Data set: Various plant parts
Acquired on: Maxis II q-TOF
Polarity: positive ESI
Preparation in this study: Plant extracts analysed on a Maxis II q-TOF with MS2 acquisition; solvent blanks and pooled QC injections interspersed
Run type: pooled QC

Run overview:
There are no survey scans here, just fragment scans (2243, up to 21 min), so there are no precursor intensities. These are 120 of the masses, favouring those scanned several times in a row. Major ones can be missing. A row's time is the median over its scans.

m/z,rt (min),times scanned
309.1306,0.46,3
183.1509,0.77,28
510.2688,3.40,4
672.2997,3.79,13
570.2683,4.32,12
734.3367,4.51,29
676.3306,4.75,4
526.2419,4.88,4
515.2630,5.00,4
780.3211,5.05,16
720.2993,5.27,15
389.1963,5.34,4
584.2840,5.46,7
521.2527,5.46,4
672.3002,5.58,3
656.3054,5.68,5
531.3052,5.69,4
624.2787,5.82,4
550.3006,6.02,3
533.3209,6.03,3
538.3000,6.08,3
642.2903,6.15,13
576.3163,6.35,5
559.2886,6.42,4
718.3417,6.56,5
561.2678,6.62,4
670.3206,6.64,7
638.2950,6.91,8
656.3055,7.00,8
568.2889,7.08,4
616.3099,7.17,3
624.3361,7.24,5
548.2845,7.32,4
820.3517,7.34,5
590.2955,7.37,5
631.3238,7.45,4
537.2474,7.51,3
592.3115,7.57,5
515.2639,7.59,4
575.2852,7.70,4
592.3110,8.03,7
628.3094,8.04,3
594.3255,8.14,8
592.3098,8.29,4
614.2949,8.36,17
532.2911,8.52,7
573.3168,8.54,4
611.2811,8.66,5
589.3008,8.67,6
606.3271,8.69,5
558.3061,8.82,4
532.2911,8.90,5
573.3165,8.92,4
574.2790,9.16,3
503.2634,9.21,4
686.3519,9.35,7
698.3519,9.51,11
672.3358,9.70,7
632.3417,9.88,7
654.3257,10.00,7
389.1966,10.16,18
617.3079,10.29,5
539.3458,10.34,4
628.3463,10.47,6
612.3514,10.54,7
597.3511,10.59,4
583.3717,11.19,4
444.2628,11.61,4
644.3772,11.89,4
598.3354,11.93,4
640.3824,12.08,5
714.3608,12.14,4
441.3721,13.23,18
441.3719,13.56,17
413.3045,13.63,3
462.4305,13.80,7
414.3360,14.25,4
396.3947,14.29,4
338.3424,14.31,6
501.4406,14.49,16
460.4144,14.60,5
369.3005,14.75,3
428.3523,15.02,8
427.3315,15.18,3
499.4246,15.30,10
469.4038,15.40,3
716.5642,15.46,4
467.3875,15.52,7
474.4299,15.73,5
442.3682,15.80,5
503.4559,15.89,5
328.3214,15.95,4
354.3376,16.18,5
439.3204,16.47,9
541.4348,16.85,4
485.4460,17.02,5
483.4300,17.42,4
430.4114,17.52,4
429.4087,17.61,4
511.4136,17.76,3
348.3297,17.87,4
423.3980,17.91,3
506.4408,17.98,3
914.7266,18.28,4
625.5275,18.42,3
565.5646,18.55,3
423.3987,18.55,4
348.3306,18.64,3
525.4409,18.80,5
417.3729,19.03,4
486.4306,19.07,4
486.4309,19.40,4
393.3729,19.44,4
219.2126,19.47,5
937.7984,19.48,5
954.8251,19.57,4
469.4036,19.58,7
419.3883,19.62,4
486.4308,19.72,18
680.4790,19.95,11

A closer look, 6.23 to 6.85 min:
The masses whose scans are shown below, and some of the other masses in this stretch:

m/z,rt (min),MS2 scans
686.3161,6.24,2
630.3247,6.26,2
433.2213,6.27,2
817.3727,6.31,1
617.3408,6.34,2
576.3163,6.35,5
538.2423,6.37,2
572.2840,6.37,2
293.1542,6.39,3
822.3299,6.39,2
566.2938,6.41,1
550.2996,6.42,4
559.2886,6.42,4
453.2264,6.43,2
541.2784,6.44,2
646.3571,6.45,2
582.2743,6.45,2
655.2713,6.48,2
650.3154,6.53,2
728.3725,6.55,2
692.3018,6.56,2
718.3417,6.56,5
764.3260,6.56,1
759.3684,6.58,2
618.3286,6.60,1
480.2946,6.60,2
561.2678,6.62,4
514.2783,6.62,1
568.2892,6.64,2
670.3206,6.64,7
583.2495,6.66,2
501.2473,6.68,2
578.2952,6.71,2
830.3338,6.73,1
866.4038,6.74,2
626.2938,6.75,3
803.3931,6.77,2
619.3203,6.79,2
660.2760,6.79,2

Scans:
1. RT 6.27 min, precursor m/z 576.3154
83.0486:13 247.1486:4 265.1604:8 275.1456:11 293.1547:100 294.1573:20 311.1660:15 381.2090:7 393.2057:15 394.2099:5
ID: Tentatively CC=C(C)C(=O)OCC1(C)C2C3C=C(COC(C)=O)CC4(O)C(=O)C(C)=CC4C3(O)C(C)CC21OC(=O)C(C)C or a related isomer (C31H42O9, [M+NH4]+). Likely class: Prenol lipids.
Possible structures for C31H42O9 [M+NH4]+ (probability):
CC=C(C)C(=O)OCC1(C)C2C3C=C(COC(C)=O)CC4(O)C(=O)C(C)=CC4C3(O)C(C)CC21OC(=O)C(C)C (18%)
CC=C(C)C(=O)OC12CC(C)C3(O)C(C=C(COC(C)=O)CC4(O)C(=O)C(C)=CC43)C1C2(C)COC(=O)C(C)C (11%)
none of these (71%)
Assigned peaks:
m/z 83.0486 C5H7O+
m/z 247.1486 C19H19+
m/z 265.1604 C19H21O+
m/z 293.1547 C20H21O2+

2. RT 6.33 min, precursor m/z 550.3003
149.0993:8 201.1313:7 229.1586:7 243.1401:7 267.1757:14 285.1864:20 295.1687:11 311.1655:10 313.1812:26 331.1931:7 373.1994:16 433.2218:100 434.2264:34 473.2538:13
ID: Tentatively CC=C(C)C(=O)OC1C(C)=CC23OC2(CC(C)C3OC(C)=O)C(=O)C(C)C(OC(C)=O)C2C(C1O)C2(C)C or a related isomer (C29H40O9, [M+NH4]+). Likely class: Prenol lipids.
Assigned peaks:
m/z 229.1586 C16H21O+
m/z 243.1401 C16H19O2+
m/z 267.1757 C19H23O+
m/z 285.1864 C19H25O2+
m/z 295.1687 C20H23O2+
m/z 311.1655 C20H23O3+
m/z 313.1812 C20H25O3+
m/z 331.1931 C20H27O4+
m/z 373.1994 C22H29O5+
m/z 433.2218 C24H33O7+
m/z 473.2538 C27H37O7+ (loss of C2H7NO2)

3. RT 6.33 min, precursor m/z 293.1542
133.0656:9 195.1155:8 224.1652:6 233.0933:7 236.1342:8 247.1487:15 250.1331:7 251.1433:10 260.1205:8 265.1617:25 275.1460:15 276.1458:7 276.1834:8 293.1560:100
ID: Best ion formula, uncertain: C20H21O2+. A better scan would help confirm this.

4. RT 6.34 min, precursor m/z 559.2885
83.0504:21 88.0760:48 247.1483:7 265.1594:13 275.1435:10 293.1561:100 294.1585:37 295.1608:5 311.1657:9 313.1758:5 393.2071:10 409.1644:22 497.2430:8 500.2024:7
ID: Comes out with scan 1, and together they fit one molecule, C31H42O9, as [M+NH4]+ there and [M+H]+ here. That would make the ion C31H43O9+.
Assigned peaks:
m/z 83.0504 C5H7O+
m/z 247.1483 C19H19+
m/z 265.1594 C19H21O+
m/z 275.1435 C20H19O+
m/z 313.1758 C20H25O3+

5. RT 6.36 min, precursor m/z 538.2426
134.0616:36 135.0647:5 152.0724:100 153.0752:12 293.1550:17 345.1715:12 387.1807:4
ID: Likely formula C30H35NO8 ([M+H]+, ion C30H36NO8+). Some main peaks are unassigned, so the spectrum may be mixed.

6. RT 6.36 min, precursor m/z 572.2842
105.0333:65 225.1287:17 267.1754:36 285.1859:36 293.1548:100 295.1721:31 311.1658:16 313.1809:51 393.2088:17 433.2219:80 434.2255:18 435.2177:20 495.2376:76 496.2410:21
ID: Likely formula C31H38O9 ([M+NH4]+, ion C31H42NO9+).
Assigned peaks:
m/z 105.0333 C7H5O+
m/z 225.1287 C16H17O+
m/z 267.1754 C19H23O+
m/z 285.1859 C19H25O2+
m/z 293.1548 C20H21O2+
m/z 313.1809 C20H25O3+
m/z 433.2219 C24H33O7+
m/z 435.2177 C27H31O5+
m/z 495.2376 C29H35O7+ (loss of C2H7NO2)

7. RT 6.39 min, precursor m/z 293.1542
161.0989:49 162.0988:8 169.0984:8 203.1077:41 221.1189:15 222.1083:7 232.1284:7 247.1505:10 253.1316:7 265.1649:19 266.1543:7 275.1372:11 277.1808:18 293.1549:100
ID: Best ion formula, uncertain: C20H21O2+. A better scan would help confirm this.

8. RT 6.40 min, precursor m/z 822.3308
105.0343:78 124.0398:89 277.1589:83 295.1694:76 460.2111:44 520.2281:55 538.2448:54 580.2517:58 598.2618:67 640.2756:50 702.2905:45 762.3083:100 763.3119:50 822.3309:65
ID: Likely formula C43H51NO15 ([M+H]+, ion C43H52NO15+).
Assigned peaks:
m/z 105.0343 C7H5O+
m/z 124.0398 C6H6NO2+
m/z 277.1589 C20H21O+
m/z 295.1694 C20H23O2+
m/z 460.2111 C28H30NO5+
m/z 580.2517 C32H38NO9+
m/z 598.2618 C32H40NO10+
m/z 702.2905 C39H44NO11+
m/z 762.3083 C41H48NO13+ (loss of C2H4O2)
m/z 822.3309 precursor

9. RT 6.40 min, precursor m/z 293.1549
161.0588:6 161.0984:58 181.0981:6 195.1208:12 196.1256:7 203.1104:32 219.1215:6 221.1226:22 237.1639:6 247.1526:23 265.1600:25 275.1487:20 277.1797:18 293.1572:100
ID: Neutral losses: CO to 265.1600. Formula candidates: C17H25O2S+, score 0.45.

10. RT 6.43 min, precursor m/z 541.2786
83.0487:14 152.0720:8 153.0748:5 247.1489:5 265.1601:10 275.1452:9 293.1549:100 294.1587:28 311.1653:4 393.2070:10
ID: Best ion formula, uncertain: C31H41O8+.
Possible structures (probability):
CC=C(C)C(=O)OCC1(C)C2C3C=C(COC(C)=O)CC4(O)C(=O)C(C)=CC4C3(O)C(C)CC21OC(=O)C(C)C as [M+H-H2O]+ (9%)
CC=C(C)C(=O)OC12CC(C)C3(O)C(C=C(COC(C)=O)CC4(O)C(=O)C(C)=CC43)C1C2(C)COC(=O)C(C)C as [M+H-H2O]+ (6%)
CC=C(C)C(=O)OCC1(C)C2C3C=C(COC(C)=O)C=C4C(=O)C(C)=CC4C3(O)C(C)CC21OC(=O)C(C)C as [M+H]+ (in silico) (4%)
none of these (81%)
Assigned peaks:
m/z 83.0487 C5H7O+
m/z 153.0748 C5H13O5+
m/z 247.1489 C19H19+
m/z 265.1601 C19H21O+
m/z 293.1549 C20H21O2+
m/z 311.1653 C20H23O3+
m/z 393.2070 C25H29O4+

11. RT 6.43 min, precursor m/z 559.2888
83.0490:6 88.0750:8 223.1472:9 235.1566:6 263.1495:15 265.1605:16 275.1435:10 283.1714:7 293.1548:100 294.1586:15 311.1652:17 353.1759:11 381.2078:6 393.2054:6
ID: Comes out with scan 1, and the two masses fit one molecule, C31H42O9, as [M+NH4]+ there and [M+H]+ here. So this ion is probably C31H43O9+.
Assigned peaks:
m/z 83.0490 C5H7O+
m/z 223.1472 C17H19+
m/z 263.1495 C12H23O6+
m/z 265.1605 C19H21O+
m/z 275.1435 C20H19O+
m/z 293.1548 C20H21O2+
m/z 311.1652 C20H23O3+
m/z 393.2054 C25H29O4+

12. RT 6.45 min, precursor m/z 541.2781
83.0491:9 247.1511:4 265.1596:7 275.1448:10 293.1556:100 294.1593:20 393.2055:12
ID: Best ion formula, uncertain: C31H41O8+.
Possible structures (probability):
CC=C(C)C(=O)OCC1(C)C2C3C=C(COC(C)=O)CC4(O)C(=O)C(C)=CC4C3(O)C(C)CC21OC(=O)C(C)C as [M+H-H2O]+ (9%)
CC=C(C)C(=O)OC12CC(C)C3(O)C(C=C(COC(C)=O)CC4(O)C(=O)C(C)=CC43)C1C2(C)COC(=O)C(C)C as [M+H-H2O]+ (6%)
CC=C(C)C(=O)OCC1(C)C2C3C=C(COC(C)=O)C=C4C(=O)C(C)=CC4C3(O)C(C)CC21OC(=O)C(C)C as [M+H]+ (in silico) (4%)
none of these (81%)
Assigned peaks:
m/z 83.0491 C5H7O+
m/z 247.1511 C12H23O5+
m/z 265.1596 C19H21O+
m/z 275.1448 C20H19O+
m/z 393.2055 C25H29O4+

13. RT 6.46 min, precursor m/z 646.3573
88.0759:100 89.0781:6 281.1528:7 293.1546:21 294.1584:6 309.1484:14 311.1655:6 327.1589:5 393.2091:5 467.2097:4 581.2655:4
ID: By mass alone: 88.0759 C4H10NO+. Formula candidates: C35H52NO10+, score 0.17.

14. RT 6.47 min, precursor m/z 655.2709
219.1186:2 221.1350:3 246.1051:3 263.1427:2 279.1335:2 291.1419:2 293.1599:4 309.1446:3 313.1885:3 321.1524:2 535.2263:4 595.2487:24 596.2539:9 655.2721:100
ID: Best ion formula, uncertain: C33H44NaO12+.
Assigned peaks:
m/z 219.1186 C17H15+
m/z 279.1335 C17H20NaO2+
m/z 293.1599 C13H25O7+
m/z 595.2487 C31H40NaO10+ (loss of C2H4O2)
m/z 655.2721 precursor

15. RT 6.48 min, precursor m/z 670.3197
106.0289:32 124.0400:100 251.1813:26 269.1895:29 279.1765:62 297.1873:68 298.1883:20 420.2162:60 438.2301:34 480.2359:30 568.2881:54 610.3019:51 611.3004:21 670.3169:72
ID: Tentatively C=C1CC(OC(C)=O)C(OC(=O)c2cccnc2)C(C)(C)C=CC(C)C(=O)C2(OC(C)=O)CC(C)C(OC(=O)C(C)C)C2C1OC(C)=O or a related isomer (C36H47NO11, [M+H]+).
Possible structures for C36H47NO11 [M+H]+ (probability):
C=C1CC(OC(C)=O)C(OC(=O)c2cccnc2)C(C)(C)C=CC(C)C(=O)C2(OC(C)=O)CC(C)C(OC(=O)C(C)C)C2C1OC(C)=O (24%)
Esulatin M, (rel)-, C=C1C(OC(=O)C(C)C)CC(OC(=O)c2cccnc2)C(C)(C)C=CC(C)C(=O)C2(OC(C)=O)CC(C)C(OC(C)=O)C2C1OC(C)=O (9%)
none of these (67%)
Assigned peaks:
m/z 106.0289 C6H4NO+
m/z 124.0400 C6H6NO2+
m/z 251.1813 C19H23+
m/z 269.1895 C19H25O+
m/z 420.2162 C26H30NO4+
m/z 480.2359 C28H34NO6+
m/z 568.2881 C32H42NO8+
m/z 610.3019 C34H44NO9+ (loss of C2H4O2)
m/z 670.3169 precursor

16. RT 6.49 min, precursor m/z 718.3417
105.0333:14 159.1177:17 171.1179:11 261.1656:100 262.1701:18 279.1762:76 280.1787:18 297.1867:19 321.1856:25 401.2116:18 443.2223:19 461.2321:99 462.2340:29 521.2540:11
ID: Likely formula C37H48O13 ([M+NH4]+, ion C37H52NO13+). Likely class: Prenol lipids.
Assigned peaks:
m/z 105.0333 C7H5O+
m/z 159.1177 C12H15+
m/z 171.1179 C13H15+
m/z 261.1656 C20H21+
m/z 279.1762 C20H23O+
m/z 321.1856 C22H25O2+
m/z 443.2223 C22H35O9+

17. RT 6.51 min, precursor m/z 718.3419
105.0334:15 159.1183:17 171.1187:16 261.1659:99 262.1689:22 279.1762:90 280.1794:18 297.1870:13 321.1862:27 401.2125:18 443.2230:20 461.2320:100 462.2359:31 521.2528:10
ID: Likely formula C37H48O13 ([M+NH4]+, ion C37H52NO13+). Likely class: Prenol lipids.
Assigned peaks:
m/z 105.0334 C7H5O+
m/z 159.1183 C12H15+
m/z 261.1659 C20H21+
m/z 279.1762 C20H23O+
m/z 321.1862 C22H25O2+
m/z 443.2230 C22H35O9+

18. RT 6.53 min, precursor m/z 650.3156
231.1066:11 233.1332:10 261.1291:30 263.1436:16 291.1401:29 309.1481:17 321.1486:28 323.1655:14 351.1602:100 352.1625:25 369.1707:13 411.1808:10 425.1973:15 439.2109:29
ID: Likely formula C33H44O12 ([M+NH4]+, ion C33H48NO12+).
Assigned peaks:
m/z 233.1332 C18H17+
m/z 261.1291 C19H17O+
m/z 263.1436 C19H19O+
m/z 309.1481 C20H21O3+
m/z 321.1486 C21H21O3+
m/z 439.2109 C26H31O6+

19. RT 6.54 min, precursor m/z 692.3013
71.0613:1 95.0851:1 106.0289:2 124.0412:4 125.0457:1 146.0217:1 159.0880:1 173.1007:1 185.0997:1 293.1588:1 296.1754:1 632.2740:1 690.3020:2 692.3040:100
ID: Appears at about the same time as scan 15, and together they fit one molecule, C36H47NO11, as [M+H]+ there and [M+Na]+ here. From this scan alone: Neutral losses: C2H4O2 to 632.2740. By mass alone: 71.0613 C3H7N2+.

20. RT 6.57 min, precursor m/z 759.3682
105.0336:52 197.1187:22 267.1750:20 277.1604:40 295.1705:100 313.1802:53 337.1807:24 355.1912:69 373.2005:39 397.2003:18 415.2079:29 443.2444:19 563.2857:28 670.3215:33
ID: Best ion formula, uncertain: C39H55N2O13+. Another ion of the same compound would help confirm this.
Assigned peaks:
m/z 105.0336 C7H5O+
m/z 197.1187 C11H17O3+
m/z 267.1750 C19H23O+
m/z 277.1604 C20H21O+
m/z 295.1705 C20H23O2+
m/z 313.1802 C20H25O3+
m/z 337.1807 C22H25O3+
m/z 355.1912 C22H27O4+
m/z 670.3215 C36H48NO11+ (loss of C3H7NO2)

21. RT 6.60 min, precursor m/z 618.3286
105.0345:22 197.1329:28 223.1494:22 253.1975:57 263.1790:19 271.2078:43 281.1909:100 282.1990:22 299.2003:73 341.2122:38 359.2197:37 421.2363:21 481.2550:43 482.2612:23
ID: Likely formula C33H44O10 ([M+NH4]+, ion C33H48NO10+).
Assigned peaks:
m/z 105.0345 C7H5O+
m/z 197.1329 C15H17+
m/z 223.1494 C17H19+
m/z 253.1975 C19H25+
m/z 263.1790 C20H23+
m/z 271.2078 C19H27O+
m/z 281.1909 C20H25O+
m/z 299.2003 C20H27O2+
m/z 341.2122 C22H29O3+
m/z 359.2197 C22H31O4+
m/z 421.2363 C27H33O4+
m/z 481.2550 C29H37O6+

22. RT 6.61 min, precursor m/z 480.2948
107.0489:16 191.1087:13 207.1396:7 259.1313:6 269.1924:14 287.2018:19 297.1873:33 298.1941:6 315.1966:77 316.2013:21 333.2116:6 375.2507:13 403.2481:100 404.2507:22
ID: Likely formula C26H38O7 ([M+NH4]+, ion C26H42NO7+).
Assigned peaks:
m/z 107.0489 C7H7O+
m/z 207.1396 C13H19O2+
m/z 259.1313 C16H19O3+
m/z 269.1924 C19H25O+
m/z 287.2018 C19H27O2+
m/z 297.1873 C13H29O7+
m/z 315.1966 C20H27O3+
m/z 375.2507 C23H35O4+
m/z 403.2481 C24H35O5+ (loss of C2H7NO2)

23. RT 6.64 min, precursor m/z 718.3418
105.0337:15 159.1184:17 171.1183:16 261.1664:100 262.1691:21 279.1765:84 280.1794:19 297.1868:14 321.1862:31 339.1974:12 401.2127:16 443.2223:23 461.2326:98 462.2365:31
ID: Likely formula C37H48O13 ([M+NH4]+, ion C37H52NO13+).
Assigned peaks:
m/z 105.0337 C7H5O+
m/z 171.1183 C13H15+
m/z 261.1664 C13H25O5+
m/z 321.1862 C22H25O2+
m/z 443.2223 C22H35O9+

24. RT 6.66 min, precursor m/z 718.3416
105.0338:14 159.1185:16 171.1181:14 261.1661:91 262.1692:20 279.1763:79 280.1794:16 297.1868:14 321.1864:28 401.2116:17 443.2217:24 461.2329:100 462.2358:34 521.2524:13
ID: Composition C37H52NO13+; not identified further. Likely class: Prenol lipids.
Assigned peaks:
m/z 105.0338 C7H5O+
m/z 171.1181 C13H15+
m/z 443.2217 C22H35O9+

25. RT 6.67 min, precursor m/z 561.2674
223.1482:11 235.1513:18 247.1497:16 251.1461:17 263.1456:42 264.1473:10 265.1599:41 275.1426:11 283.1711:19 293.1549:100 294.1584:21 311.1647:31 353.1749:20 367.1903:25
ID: Likely formula C30H40O10 ([M+H]+, ion C30H41O10+).
Assigned peaks:
m/z 223.1482 C17H19+
m/z 235.1513 C11H23O5+
m/z 247.1497 C19H19+
m/z 251.1461 C11H23O6+
m/z 265.1599 C19H21O+
m/z 275.1426 C20H19O+
m/z 283.1711 C19H23O2+
m/z 293.1549 C20H21O2+
m/z 311.1647 C20H23O3+
m/z 353.1749 C22H25O4+
m/z 367.1903 C23H27O4+

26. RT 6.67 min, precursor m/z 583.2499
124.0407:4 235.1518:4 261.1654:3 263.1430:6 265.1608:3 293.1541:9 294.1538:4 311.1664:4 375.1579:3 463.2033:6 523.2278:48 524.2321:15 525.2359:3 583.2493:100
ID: Appears at about the same time as scan 25, and together they fit one molecule, C30H40O10, as [M+H]+ there and [M+Na]+ here. So this ion is probably C30H40NaO10+.
Assigned peaks:
m/z 235.1518 C11H23O5+
m/z 261.1654 C20H21+
m/z 265.1608 C19H21O+
m/z 463.2033 C26H32NaO6+
m/z 523.2278 C28H36NaO8+ (loss of C2H4O2)
m/z 583.2493 precursor

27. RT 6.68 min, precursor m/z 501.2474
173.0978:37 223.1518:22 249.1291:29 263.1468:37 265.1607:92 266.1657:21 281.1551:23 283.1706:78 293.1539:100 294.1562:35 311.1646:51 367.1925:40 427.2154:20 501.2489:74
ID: Composition C28H37O8+; not identified further.
Assigned peaks:
m/z 173.0978 C12H13O+
m/z 223.1518 C10H23O5+
m/z 249.1291 C18H17O+
m/z 263.1468 C12H23O6+
m/z 265.1607 C19H21O+
m/z 281.1551 C19H21O2+
m/z 283.1706 C19H23O2+
m/z 293.1539 C20H21O2+
m/z 311.1646 C20H23O3+
m/z 367.1925 C23H27O4+
m/z 427.2154 C25H31O6+ (loss of C3H6O2)
m/z 501.2489 precursor

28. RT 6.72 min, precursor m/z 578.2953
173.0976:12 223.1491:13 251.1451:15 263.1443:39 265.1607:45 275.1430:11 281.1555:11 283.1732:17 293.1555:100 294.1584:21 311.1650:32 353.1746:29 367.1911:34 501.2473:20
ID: Likely formula C30H40O10 ([M+NH4]+, ion C30H44NO10+).
Assigned peaks:
m/z 173.0976 C12H13O+
m/z 223.1491 C17H19+
m/z 251.1451 C18H19O+
m/z 263.1443 C19H19O+
m/z 265.1607 C19H21O+
m/z 275.1430 C20H19O+
m/z 281.1555 C19H21O2+
m/z 283.1732 C12H27O7+
m/z 311.1650 C20H23O3+
m/z 353.1746 C22H25O4+
m/z 501.2473 C28H37O8+ (loss of C2H7NO2)

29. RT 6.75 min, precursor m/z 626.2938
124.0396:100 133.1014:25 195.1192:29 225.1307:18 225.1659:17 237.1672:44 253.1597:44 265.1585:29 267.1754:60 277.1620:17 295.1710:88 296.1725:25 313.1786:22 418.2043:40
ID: Best ion formula, uncertain: C34H44NO10+.
Assigned peaks:
m/z 124.0396 C6H6NO2+
m/z 133.1014 C10H13+
m/z 225.1307 C9H21O6+
m/z 225.1659 C17H21+
m/z 237.1672 C11H25O5+
m/z 253.1597 C18H21O+
m/z 265.1585 C19H21O+
m/z 267.1754 C19H23O+
m/z 277.1620 C13H25O6+
m/z 295.1710 C20H23O2+
m/z 313.1786 C20H25O3+

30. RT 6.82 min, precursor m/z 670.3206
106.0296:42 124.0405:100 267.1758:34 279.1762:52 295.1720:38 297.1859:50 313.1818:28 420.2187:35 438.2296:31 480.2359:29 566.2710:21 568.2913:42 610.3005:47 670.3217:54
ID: Composition C36H48NO11+; not identified further.
Assigned peaks:
m/z 106.0296 C6H4NO+
m/z 124.0405 C6H6NO2+
m/z 267.1758 C19H23O+
m/z 279.1762 C20H23O+
m/z 297.1859 C20H25O2+
m/z 480.2359 C28H34NO6+
m/z 566.2710 C32H40NO8+
m/z 568.2913 C32H42NO8+
m/z 610.3005 C34H44NO9+ (loss of C2H4O2)
m/z 670.3217 precursor

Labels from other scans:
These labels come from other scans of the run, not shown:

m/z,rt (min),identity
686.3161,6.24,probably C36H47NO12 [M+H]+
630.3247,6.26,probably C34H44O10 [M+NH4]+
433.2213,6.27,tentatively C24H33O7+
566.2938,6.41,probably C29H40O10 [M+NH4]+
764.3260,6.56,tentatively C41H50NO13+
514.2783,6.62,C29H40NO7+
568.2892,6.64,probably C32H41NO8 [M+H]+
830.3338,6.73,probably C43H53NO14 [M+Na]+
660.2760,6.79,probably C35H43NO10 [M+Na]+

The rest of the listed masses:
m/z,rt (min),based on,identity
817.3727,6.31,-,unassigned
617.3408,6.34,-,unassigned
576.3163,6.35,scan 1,"tentatively CC=C(C)C(=O)OCC1(C)C2C3C=C(COC(C)=O)CC4(O)C(=O)C(C)=CC4C3(O)C(C)CC21OC(=O)C(C)C or an isomer, C31H42O9 [M+NH4]+"
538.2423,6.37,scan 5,probably C30H35NO8 [M+H]+ (the spectrum may be mixed)
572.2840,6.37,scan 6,probably C31H38O9 [M+NH4]+
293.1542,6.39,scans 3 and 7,tentatively C20H21O2+
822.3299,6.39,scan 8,probably C43H51NO15 [M+H]+
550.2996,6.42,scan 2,"tentatively CC=C(C)C(=O)OC1C(C)=CC23OC2(CC(C)C3OC(C)=O)C(=O)C(C)C(OC(C)=O)C2C(C1O)C2(C)C or an isomer, C29H40O9 [M+NH4]+"
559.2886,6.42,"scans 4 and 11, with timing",probably [M+H]+ of the molecule that gives 576.3163 (C31H42O9)
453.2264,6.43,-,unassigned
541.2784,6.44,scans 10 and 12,tentatively C31H41O8+
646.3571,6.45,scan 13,unassigned
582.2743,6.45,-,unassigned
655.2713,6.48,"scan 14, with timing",probably [M+Na]+ of the molecule that gives 650.3154 (C33H44O12)
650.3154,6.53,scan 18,probably C33H44O12 [M+NH4]+
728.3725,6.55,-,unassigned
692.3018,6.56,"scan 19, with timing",probably [M+Na]+ of the molecule that gives 670.3206 (C36H47NO11)
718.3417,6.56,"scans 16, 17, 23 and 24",probably C37H48O13 [M+NH4]+
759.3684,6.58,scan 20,tentatively C39H55N2O13+
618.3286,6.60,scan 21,probably C33H44O10 [M+NH4]+
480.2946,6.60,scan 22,probably C26H38O7 [M+NH4]+
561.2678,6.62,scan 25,probably C30H40O10 [M+H]+
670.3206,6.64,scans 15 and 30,"tentatively C=C1CC(OC(C)=O)C(OC(=O)c2cccnc2)C(C)(C)C=CC(C)C(=O)C2(OC(C)=O)CC(C)C(OC(=O)C(C)C)C2C1OC(C)=O or an isomer, C36H47NO11 [M+H]+"
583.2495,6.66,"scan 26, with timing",probably [M+Na]+ of the molecule that gives 561.2678 (C30H40O10)
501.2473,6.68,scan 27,C28H37O8+
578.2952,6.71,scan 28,probably C30H40O10 [M+NH4]+
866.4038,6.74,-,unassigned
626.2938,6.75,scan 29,tentatively C34H44NO10+
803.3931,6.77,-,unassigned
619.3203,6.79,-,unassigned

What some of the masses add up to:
- At 6.35 min, 2 masses probably come from one molecule, tentatively CC=C(C)C(=O)OCC1(C)C2C3C=C(COC(C)=O)CC4(O)C(=O)C(C)=CC4C3(O)C(C)CC21OC(=O)C(C)C or an isomer (C31H42O9): 576.3163 [M+NH4]+ and 559.2886 [M+H]+.
- At 6.53 min, 2 masses probably come from one molecule, C33H44O12: 650.3154 [M+NH4]+ and 655.2713 [M+Na]+.
- At 6.62 min, 2 masses probably come from one molecule, C30H40O10: 561.2678 [M+H]+ and 583.2495 [M+Na]+.
- At 6.64 min, 2 masses probably come from one molecule, tentatively C=C1CC(OC(C)=O)C(OC(=O)c2cccnc2)C(C)(C)C=CC(C)C(=O)C2(OC(C)=O)CC(C)C(OC(=O)C(C)C)C2C1OC(C)=O or an isomer (C36H47NO11): 670.3206 [M+H]+ and 692.3018 [M+Na]+.